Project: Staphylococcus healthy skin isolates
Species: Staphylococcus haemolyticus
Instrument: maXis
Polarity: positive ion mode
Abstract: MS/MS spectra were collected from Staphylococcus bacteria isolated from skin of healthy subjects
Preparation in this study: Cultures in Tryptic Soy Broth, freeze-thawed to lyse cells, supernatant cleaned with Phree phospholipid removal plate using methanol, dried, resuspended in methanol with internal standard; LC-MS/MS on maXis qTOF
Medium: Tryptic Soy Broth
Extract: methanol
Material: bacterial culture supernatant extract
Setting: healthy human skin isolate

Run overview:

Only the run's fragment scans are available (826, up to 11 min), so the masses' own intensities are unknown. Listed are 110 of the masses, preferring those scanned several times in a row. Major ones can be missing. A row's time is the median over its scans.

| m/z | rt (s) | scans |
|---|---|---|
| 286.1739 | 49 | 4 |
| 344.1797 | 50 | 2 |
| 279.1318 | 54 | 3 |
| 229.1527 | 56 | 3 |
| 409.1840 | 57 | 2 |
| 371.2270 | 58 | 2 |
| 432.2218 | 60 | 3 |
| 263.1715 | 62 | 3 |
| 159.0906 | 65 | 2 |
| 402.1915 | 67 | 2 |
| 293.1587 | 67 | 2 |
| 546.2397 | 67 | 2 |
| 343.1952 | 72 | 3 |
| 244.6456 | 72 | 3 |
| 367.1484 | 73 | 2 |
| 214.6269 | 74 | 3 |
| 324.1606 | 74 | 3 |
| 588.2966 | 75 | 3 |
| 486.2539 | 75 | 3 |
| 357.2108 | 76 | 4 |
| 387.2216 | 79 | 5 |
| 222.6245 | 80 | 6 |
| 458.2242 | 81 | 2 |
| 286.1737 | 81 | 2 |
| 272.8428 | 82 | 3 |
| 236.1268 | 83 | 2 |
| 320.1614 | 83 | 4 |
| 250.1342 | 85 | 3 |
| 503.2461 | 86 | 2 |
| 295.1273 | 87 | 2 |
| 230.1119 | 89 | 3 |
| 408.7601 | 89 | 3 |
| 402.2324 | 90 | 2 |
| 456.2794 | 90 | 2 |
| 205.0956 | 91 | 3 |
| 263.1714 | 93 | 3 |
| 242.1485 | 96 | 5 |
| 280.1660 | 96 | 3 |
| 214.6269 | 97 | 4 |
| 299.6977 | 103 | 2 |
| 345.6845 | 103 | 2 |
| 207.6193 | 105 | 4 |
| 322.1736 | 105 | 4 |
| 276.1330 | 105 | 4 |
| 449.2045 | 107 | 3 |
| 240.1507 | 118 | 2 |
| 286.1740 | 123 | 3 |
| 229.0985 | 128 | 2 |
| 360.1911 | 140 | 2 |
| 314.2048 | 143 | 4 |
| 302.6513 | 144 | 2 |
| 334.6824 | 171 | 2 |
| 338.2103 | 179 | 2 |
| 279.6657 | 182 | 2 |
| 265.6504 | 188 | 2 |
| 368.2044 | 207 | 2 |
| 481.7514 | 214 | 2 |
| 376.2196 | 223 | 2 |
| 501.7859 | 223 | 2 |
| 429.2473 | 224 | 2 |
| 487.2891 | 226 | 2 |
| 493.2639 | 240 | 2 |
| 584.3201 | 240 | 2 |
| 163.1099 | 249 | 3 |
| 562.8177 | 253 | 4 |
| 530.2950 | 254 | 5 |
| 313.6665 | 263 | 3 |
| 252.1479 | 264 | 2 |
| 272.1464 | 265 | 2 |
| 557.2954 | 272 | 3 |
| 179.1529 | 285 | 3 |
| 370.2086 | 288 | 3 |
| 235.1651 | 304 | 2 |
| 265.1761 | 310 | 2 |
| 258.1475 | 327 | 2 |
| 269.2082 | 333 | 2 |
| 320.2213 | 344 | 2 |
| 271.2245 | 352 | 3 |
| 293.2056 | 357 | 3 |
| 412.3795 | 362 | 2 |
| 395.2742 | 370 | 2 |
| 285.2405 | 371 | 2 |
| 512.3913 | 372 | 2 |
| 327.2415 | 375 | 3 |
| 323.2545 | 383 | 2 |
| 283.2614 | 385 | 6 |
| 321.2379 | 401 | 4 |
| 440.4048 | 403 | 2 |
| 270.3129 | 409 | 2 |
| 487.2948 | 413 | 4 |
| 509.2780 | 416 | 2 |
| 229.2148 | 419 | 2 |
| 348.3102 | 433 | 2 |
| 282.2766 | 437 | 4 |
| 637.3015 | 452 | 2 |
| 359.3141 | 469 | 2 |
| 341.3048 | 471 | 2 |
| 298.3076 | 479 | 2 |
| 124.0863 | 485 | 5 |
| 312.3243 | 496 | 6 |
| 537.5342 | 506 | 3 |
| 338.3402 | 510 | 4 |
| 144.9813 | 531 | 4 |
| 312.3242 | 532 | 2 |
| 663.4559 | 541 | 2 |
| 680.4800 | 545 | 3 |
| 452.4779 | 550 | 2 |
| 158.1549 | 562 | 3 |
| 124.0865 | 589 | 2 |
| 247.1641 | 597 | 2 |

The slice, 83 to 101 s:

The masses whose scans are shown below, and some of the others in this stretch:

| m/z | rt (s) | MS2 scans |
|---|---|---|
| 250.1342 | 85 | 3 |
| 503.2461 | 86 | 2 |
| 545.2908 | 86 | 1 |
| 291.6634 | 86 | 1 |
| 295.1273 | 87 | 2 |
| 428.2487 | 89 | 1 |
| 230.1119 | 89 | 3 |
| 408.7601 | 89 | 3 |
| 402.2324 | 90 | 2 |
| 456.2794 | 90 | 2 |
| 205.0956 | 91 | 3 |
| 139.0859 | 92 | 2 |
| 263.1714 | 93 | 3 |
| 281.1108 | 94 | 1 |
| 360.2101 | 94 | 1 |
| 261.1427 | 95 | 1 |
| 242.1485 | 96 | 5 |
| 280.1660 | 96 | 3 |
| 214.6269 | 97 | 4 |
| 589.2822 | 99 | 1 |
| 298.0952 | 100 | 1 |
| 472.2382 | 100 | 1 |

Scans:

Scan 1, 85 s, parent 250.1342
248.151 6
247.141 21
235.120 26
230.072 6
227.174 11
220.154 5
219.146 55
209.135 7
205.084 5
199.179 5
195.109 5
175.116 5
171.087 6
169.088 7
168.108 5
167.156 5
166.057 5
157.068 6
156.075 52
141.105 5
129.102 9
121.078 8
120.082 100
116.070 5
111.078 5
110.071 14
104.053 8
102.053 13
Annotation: Fragments with one fitting formula: 167.156 C10H19N2+.

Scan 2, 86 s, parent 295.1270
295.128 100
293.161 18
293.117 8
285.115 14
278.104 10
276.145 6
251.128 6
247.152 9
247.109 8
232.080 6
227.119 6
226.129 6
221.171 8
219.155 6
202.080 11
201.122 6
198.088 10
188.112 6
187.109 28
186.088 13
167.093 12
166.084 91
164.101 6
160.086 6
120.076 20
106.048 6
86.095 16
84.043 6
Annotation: Tentatively Glutamylphenylalanine, NC(CCC(=O)NC(Cc1ccccc1)C(=O)O)C(=O)O (C14H18N2O5, [M+H]+). Confidence 0.58. Class: Carboxylic acids and derivatives.
Chance of each structure for C14H18N2O5 [M+H]+: Glutamylphenylalanine, NC(CCC(=O)NC(Cc1ccccc1)C(=O)O)C(=O)O 0.58 | 4-amino-4-[(1-carboxy-2-phenylethyl)carbamoyl]butanoic acid, NC(CCC(=O)O)C(=O)NC(Cc1ccccc1)C(=O)O 0.03 | none of these 0.39
Peaks: 84.043 C4H6NO+ | 86.095 C5H12N+ | 106.048 C3H8NO3+ loss of C11H11NO2 | 167.093 C6H15O5+ loss of C8H4N2 | 187.109 C8H15N2O3+ loss of C6H4O2 | 247.109 C13H15N2O3+ loss of CH4O2 | 278.104 C14H16NO5+ loss of NH3 | 295.128 precursor

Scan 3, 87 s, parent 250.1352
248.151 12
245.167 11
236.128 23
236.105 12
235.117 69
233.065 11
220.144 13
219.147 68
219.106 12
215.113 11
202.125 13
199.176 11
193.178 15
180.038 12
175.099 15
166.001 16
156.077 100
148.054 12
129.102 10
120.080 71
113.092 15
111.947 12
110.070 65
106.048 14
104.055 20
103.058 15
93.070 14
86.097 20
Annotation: Fragments with one fitting formula: 106.048 C3H8NO3+, 86.097 C5H12N+. Often a marker: 86.097 (leucine or isoleucine immonium); isomers are possible.

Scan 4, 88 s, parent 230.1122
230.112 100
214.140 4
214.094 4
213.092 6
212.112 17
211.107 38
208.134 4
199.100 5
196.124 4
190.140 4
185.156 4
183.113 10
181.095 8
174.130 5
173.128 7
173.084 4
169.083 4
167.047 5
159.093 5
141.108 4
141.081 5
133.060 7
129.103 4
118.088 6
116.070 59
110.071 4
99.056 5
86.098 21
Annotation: Fragments with one fitting formula: 118.088 C5H12NO2+, 116.070 C5H10NO2+, 86.098 C5H12N+.

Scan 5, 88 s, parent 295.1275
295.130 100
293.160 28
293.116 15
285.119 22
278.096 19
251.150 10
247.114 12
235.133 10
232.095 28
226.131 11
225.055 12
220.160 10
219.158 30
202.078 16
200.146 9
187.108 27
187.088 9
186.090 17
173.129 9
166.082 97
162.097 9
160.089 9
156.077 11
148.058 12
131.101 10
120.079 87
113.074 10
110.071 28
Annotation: Tentatively Glutamylphenylalanine, NC(CCC(=O)NC(Cc1ccccc1)C(=O)O)C(=O)O (C14H18N2O5, [M+H]+). Confidence 0.58.
Chance of each structure for C14H18N2O5 [M+H]+: Glutamylphenylalanine, NC(CCC(=O)NC(Cc1ccccc1)C(=O)O)C(=O)O 0.58 | none of these 0.42
Peaks: 120.079 C8H10N+ loss of C6H9NO5 | 186.090 C12H12NO+ loss of C2H7NO4 | 187.088 C11H11N2O+ loss of C3H8O4 | 187.108 C8H15N2O3+ loss of C6H4O2 | 232.095 C13H14NO3+ loss of CH5NO2 | 295.130 precursor

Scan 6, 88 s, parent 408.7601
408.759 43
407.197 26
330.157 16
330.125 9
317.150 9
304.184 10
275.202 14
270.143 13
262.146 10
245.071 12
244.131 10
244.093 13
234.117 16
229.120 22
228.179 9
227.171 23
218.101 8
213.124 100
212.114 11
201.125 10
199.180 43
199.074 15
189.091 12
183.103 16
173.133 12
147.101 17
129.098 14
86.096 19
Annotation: Fragments with one fitting formula: 86.096 C5H12N+. Often a marker: 86.096 (leucine or isoleucine immonium); isomers are possible.

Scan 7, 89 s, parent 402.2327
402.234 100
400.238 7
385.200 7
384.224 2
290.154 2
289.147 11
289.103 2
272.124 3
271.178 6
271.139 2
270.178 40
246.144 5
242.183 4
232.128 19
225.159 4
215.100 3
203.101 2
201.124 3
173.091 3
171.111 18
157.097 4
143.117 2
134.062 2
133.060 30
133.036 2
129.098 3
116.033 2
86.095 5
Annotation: C17H32N5O6+; most likely C17H31N5O6 as [M+H]+. No structure assigned. Confidence 0.96.
Chance of each structure for C17H31N5O6 [M+H]+: CCC(C)C(N)C(=O)NCC(=O)NC(C(=O)NC(CC(N)=O)C(=O)O)C(C)C (in silico) 0.07 | CC(C)CC(N)C(=O)NCC(=O)NC(C(=O)NC(CC(N)=O)C(=O)O)C(C)C (in silico) 0.05 | none of these 0.88
Peaks: 86.095 C5H12N+ | 133.060 C4H9N2O3+ | 143.117 C7H15N2O+ | 157.097 C7H13N2O2+ | 173.091 C7H13N2O3+ | 201.124 C9H17N2O3+ | 225.159 C12H21N2O2+ loss of C5H11N3O4 | 232.128 C9H18N3O4+ loss of C8H14N2O2 | 242.183 C12H24N3O2+ loss of C5H8N2O4 | 246.144 C10H20N3O4+ loss of C7H12N2O2 | 271.139 C11H19N4O4+ loss of C6H13NO2 | 272.124 C11H18N3O5+ loss of C6H14N2O | 384.224 C17H30N5O5+ loss of H2O | 402.234 precursor

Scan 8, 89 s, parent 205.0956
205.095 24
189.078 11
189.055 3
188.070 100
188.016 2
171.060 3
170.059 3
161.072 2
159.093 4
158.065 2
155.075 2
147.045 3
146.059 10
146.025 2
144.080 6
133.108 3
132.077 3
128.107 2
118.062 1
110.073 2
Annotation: [M+H]+ of C11H12N2O2, probably Tryptophan, NC(Cc1c[nH]c2ccccc12)C(=O)O. Confidence 0.81. Class: Indoles and derivatives.
Chance of each structure for C11H12N2O2 [M+H]+: Tryptophan, NC(Cc1c[nH]c2ccccc12)C(=O)O 0.81 | none of these 0.19
Peaks: 144.080 C10H10N+ loss of CH3NO2 | 146.059 C9H8NO+ loss of C2H5NO | 188.070 C11H10NO2+ loss of NH3 | 205.095 precursor

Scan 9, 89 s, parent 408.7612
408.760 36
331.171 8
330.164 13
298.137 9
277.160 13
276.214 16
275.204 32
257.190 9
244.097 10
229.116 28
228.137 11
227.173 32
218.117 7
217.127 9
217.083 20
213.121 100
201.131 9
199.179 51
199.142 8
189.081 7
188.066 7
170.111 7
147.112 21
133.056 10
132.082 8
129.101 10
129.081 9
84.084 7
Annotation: Not annotated.

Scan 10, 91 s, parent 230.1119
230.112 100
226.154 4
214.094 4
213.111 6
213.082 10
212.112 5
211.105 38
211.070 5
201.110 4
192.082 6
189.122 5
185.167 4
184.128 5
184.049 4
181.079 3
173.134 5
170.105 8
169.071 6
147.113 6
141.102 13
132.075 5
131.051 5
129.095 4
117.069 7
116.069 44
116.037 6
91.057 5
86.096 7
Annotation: Fragments with one fitting formula: 116.069 C5H10NO2+, 86.096 C5H12N+. Often a marker: 86.096 (leucine or isoleucine immonium); isomers are possible.

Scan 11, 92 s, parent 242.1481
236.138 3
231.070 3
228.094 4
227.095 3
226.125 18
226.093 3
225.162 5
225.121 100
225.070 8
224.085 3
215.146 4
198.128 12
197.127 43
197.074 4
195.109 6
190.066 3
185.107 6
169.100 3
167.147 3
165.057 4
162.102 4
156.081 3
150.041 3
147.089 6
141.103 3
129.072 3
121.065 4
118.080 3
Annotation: Tentative composition C11H20N3O3+. This scan alone may not settle the call. Confidence 0.84.
Peaks: 121.065 C8H9O+ loss of C3H11N3O2 | 197.127 C10H17N2O2+ loss of CH3NO | 225.121 C11H17N2O3+ loss of NH3

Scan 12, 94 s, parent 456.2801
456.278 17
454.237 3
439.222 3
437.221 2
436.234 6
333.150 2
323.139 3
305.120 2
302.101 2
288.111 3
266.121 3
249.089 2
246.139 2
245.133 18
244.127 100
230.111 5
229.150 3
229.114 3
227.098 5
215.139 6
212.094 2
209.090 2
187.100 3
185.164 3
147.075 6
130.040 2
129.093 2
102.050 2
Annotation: C21H38N5O6+; most likely C21H37N5O6 as [M+H]+. No structure assigned. Confidence 0.71.
Chance of each structure for C21H37N5O6 [M+H]+: CCC(C)C(N)C(=O)NC(C(=O)N1CCCC1C(=O)NC(CCC(N)=O)C(=O)O)C(C)C (in silico) 0.06 | CC(C)CC(N)C(=O)NC(C(=O)N1CCCC1C(=O)NC(CCC(N)=O)C(=O)O)C(C)C (in silico) 0.04 | none of these 0.90
Peaks: 147.075 C5H11N2O3+ | 215.139 C10H19N2O3+ | 227.098 C5H15N4O6+ | 456.278 precursor

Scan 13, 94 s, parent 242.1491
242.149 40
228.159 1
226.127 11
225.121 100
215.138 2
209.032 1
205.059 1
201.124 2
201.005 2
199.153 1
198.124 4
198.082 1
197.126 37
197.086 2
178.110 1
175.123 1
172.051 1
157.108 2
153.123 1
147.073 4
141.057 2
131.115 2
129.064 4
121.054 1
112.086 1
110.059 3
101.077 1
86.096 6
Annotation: Likely CC(C)CC1NC(=O)C(CCC(N)=O)NC1=O or a close isomer (C11H19N3O3, [M+H]+). Confidence 0.71.
Peaks: 86.096 C5H12N+ loss of C6H8N2O3 | 225.121 C11H17N2O3+ loss of NH3 | 242.149 precursor

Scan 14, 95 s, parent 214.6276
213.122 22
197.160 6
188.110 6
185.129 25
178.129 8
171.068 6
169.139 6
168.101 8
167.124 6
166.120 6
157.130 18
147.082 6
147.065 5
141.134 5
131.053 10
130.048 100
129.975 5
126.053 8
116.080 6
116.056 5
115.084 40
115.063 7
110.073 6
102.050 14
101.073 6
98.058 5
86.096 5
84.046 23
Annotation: Unassigned.

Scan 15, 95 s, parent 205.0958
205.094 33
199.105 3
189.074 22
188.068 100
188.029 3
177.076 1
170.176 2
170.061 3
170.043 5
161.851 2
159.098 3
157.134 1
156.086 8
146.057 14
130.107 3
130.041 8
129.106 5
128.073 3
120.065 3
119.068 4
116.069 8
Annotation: Ion formula C11H13N2O2+; adduct and structure open. This scan alone may not settle the call.

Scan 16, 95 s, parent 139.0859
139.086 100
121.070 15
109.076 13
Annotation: Ion formula C7H11N2O+; adduct and structure open. This scan alone may not settle the call.

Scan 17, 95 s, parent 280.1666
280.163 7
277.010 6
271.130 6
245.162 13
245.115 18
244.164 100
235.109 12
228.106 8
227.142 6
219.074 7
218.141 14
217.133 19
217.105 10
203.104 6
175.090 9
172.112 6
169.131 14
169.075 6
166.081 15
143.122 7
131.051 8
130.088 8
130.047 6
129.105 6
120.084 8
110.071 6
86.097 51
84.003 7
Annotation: Mass differences fit C2H7N to 235.109. Fragments with one fitting formula: 86.097 C5H12N+. Often a marker: 86.097 (leucine or isoleucine immonium); isomers are possible.

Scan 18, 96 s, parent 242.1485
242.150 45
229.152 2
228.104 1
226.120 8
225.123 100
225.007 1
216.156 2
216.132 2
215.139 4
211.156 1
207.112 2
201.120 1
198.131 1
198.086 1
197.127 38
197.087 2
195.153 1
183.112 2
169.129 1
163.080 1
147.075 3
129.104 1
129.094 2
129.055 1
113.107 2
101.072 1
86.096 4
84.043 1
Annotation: Likely CC(C)CC1NC(=O)C(CCC(N)=O)NC1=O or a close isomer (C11H19N3O3, [M+H]+). Confidence 0.71.
Peaks: 197.127 C10H17N2O2+ loss of CH3NO | 225.123 C11H17N2O3+ loss of NH3 | 226.120 C10H16N3O3+ loss of CH4 | 242.150 precursor

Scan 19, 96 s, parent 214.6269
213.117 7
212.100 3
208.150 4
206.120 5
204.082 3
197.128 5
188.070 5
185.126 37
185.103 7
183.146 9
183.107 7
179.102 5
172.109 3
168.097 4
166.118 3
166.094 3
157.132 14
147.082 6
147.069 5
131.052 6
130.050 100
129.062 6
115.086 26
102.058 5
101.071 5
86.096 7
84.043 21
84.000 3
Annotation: No annotation.

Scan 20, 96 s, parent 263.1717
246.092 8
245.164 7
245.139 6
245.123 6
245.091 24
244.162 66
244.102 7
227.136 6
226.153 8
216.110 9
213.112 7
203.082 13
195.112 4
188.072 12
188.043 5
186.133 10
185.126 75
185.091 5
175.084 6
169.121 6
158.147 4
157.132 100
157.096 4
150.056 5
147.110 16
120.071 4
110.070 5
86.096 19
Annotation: Mass differences fit C6H6 to 185.126. Fragments with one fitting formula: 86.096 C5H12N+. Often a marker: 86.096 (leucine or isoleucine immonium); isomers are possible.

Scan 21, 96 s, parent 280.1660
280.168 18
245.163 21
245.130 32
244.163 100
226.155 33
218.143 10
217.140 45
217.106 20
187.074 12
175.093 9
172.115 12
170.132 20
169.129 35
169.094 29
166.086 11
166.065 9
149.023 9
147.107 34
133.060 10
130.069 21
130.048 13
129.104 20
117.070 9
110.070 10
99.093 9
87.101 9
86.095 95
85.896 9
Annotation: Mass differences fit H2O + NH3 to 245.130. Fragments with one fitting formula: 86.095 C5H12N+. Often a marker: 86.095 (leucine or isoleucine immonium); isomers are possible.

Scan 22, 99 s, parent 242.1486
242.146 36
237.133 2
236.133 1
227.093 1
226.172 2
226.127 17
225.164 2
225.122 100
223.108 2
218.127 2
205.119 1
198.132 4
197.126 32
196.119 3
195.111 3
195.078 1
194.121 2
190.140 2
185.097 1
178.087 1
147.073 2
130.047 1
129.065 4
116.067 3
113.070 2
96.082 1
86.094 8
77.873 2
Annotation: Tentative composition C11H20N3O3+. This scan alone may not settle the call. Confidence 0.82.
Peaks: 225.122 C11H17N2O3+ loss of NH3

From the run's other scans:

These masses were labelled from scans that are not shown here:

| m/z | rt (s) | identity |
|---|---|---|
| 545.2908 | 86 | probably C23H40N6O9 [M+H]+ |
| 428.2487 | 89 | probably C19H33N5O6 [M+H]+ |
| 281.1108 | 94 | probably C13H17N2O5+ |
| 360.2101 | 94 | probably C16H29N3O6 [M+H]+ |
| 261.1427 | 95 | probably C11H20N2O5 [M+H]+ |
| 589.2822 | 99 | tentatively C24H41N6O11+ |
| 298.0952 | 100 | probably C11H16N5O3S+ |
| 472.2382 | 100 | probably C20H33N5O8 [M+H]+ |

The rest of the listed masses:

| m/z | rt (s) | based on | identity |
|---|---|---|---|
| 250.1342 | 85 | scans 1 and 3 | unlabelled |
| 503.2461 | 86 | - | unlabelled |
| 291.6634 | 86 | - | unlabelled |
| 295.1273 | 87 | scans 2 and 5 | tentatively Glutamylphenylalanine, C14H18N2O5 [M+H]+ |
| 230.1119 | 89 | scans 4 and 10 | unlabelled |
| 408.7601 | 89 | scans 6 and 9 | unlabelled |
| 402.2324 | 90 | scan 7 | probably C17H31N5O6 [M+H]+ |
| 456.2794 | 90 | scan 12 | probably C21H37N5O6 [M+H]+ |
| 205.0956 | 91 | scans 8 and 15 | likely Tryptophan, C11H12N2O2 [M+H]+ |
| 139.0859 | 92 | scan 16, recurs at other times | probably C7H11N2O+ (perhaps background, or a peak's tail) |
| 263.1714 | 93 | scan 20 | unlabelled |
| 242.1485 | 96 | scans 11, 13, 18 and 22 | likely CC(C)CC1NC(=O)C(CCC(N)=O)NC1=O or an isomer, C11H19N3O3 [M+H]+ |
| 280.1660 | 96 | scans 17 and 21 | unlabelled |
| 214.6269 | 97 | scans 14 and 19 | unlabelled |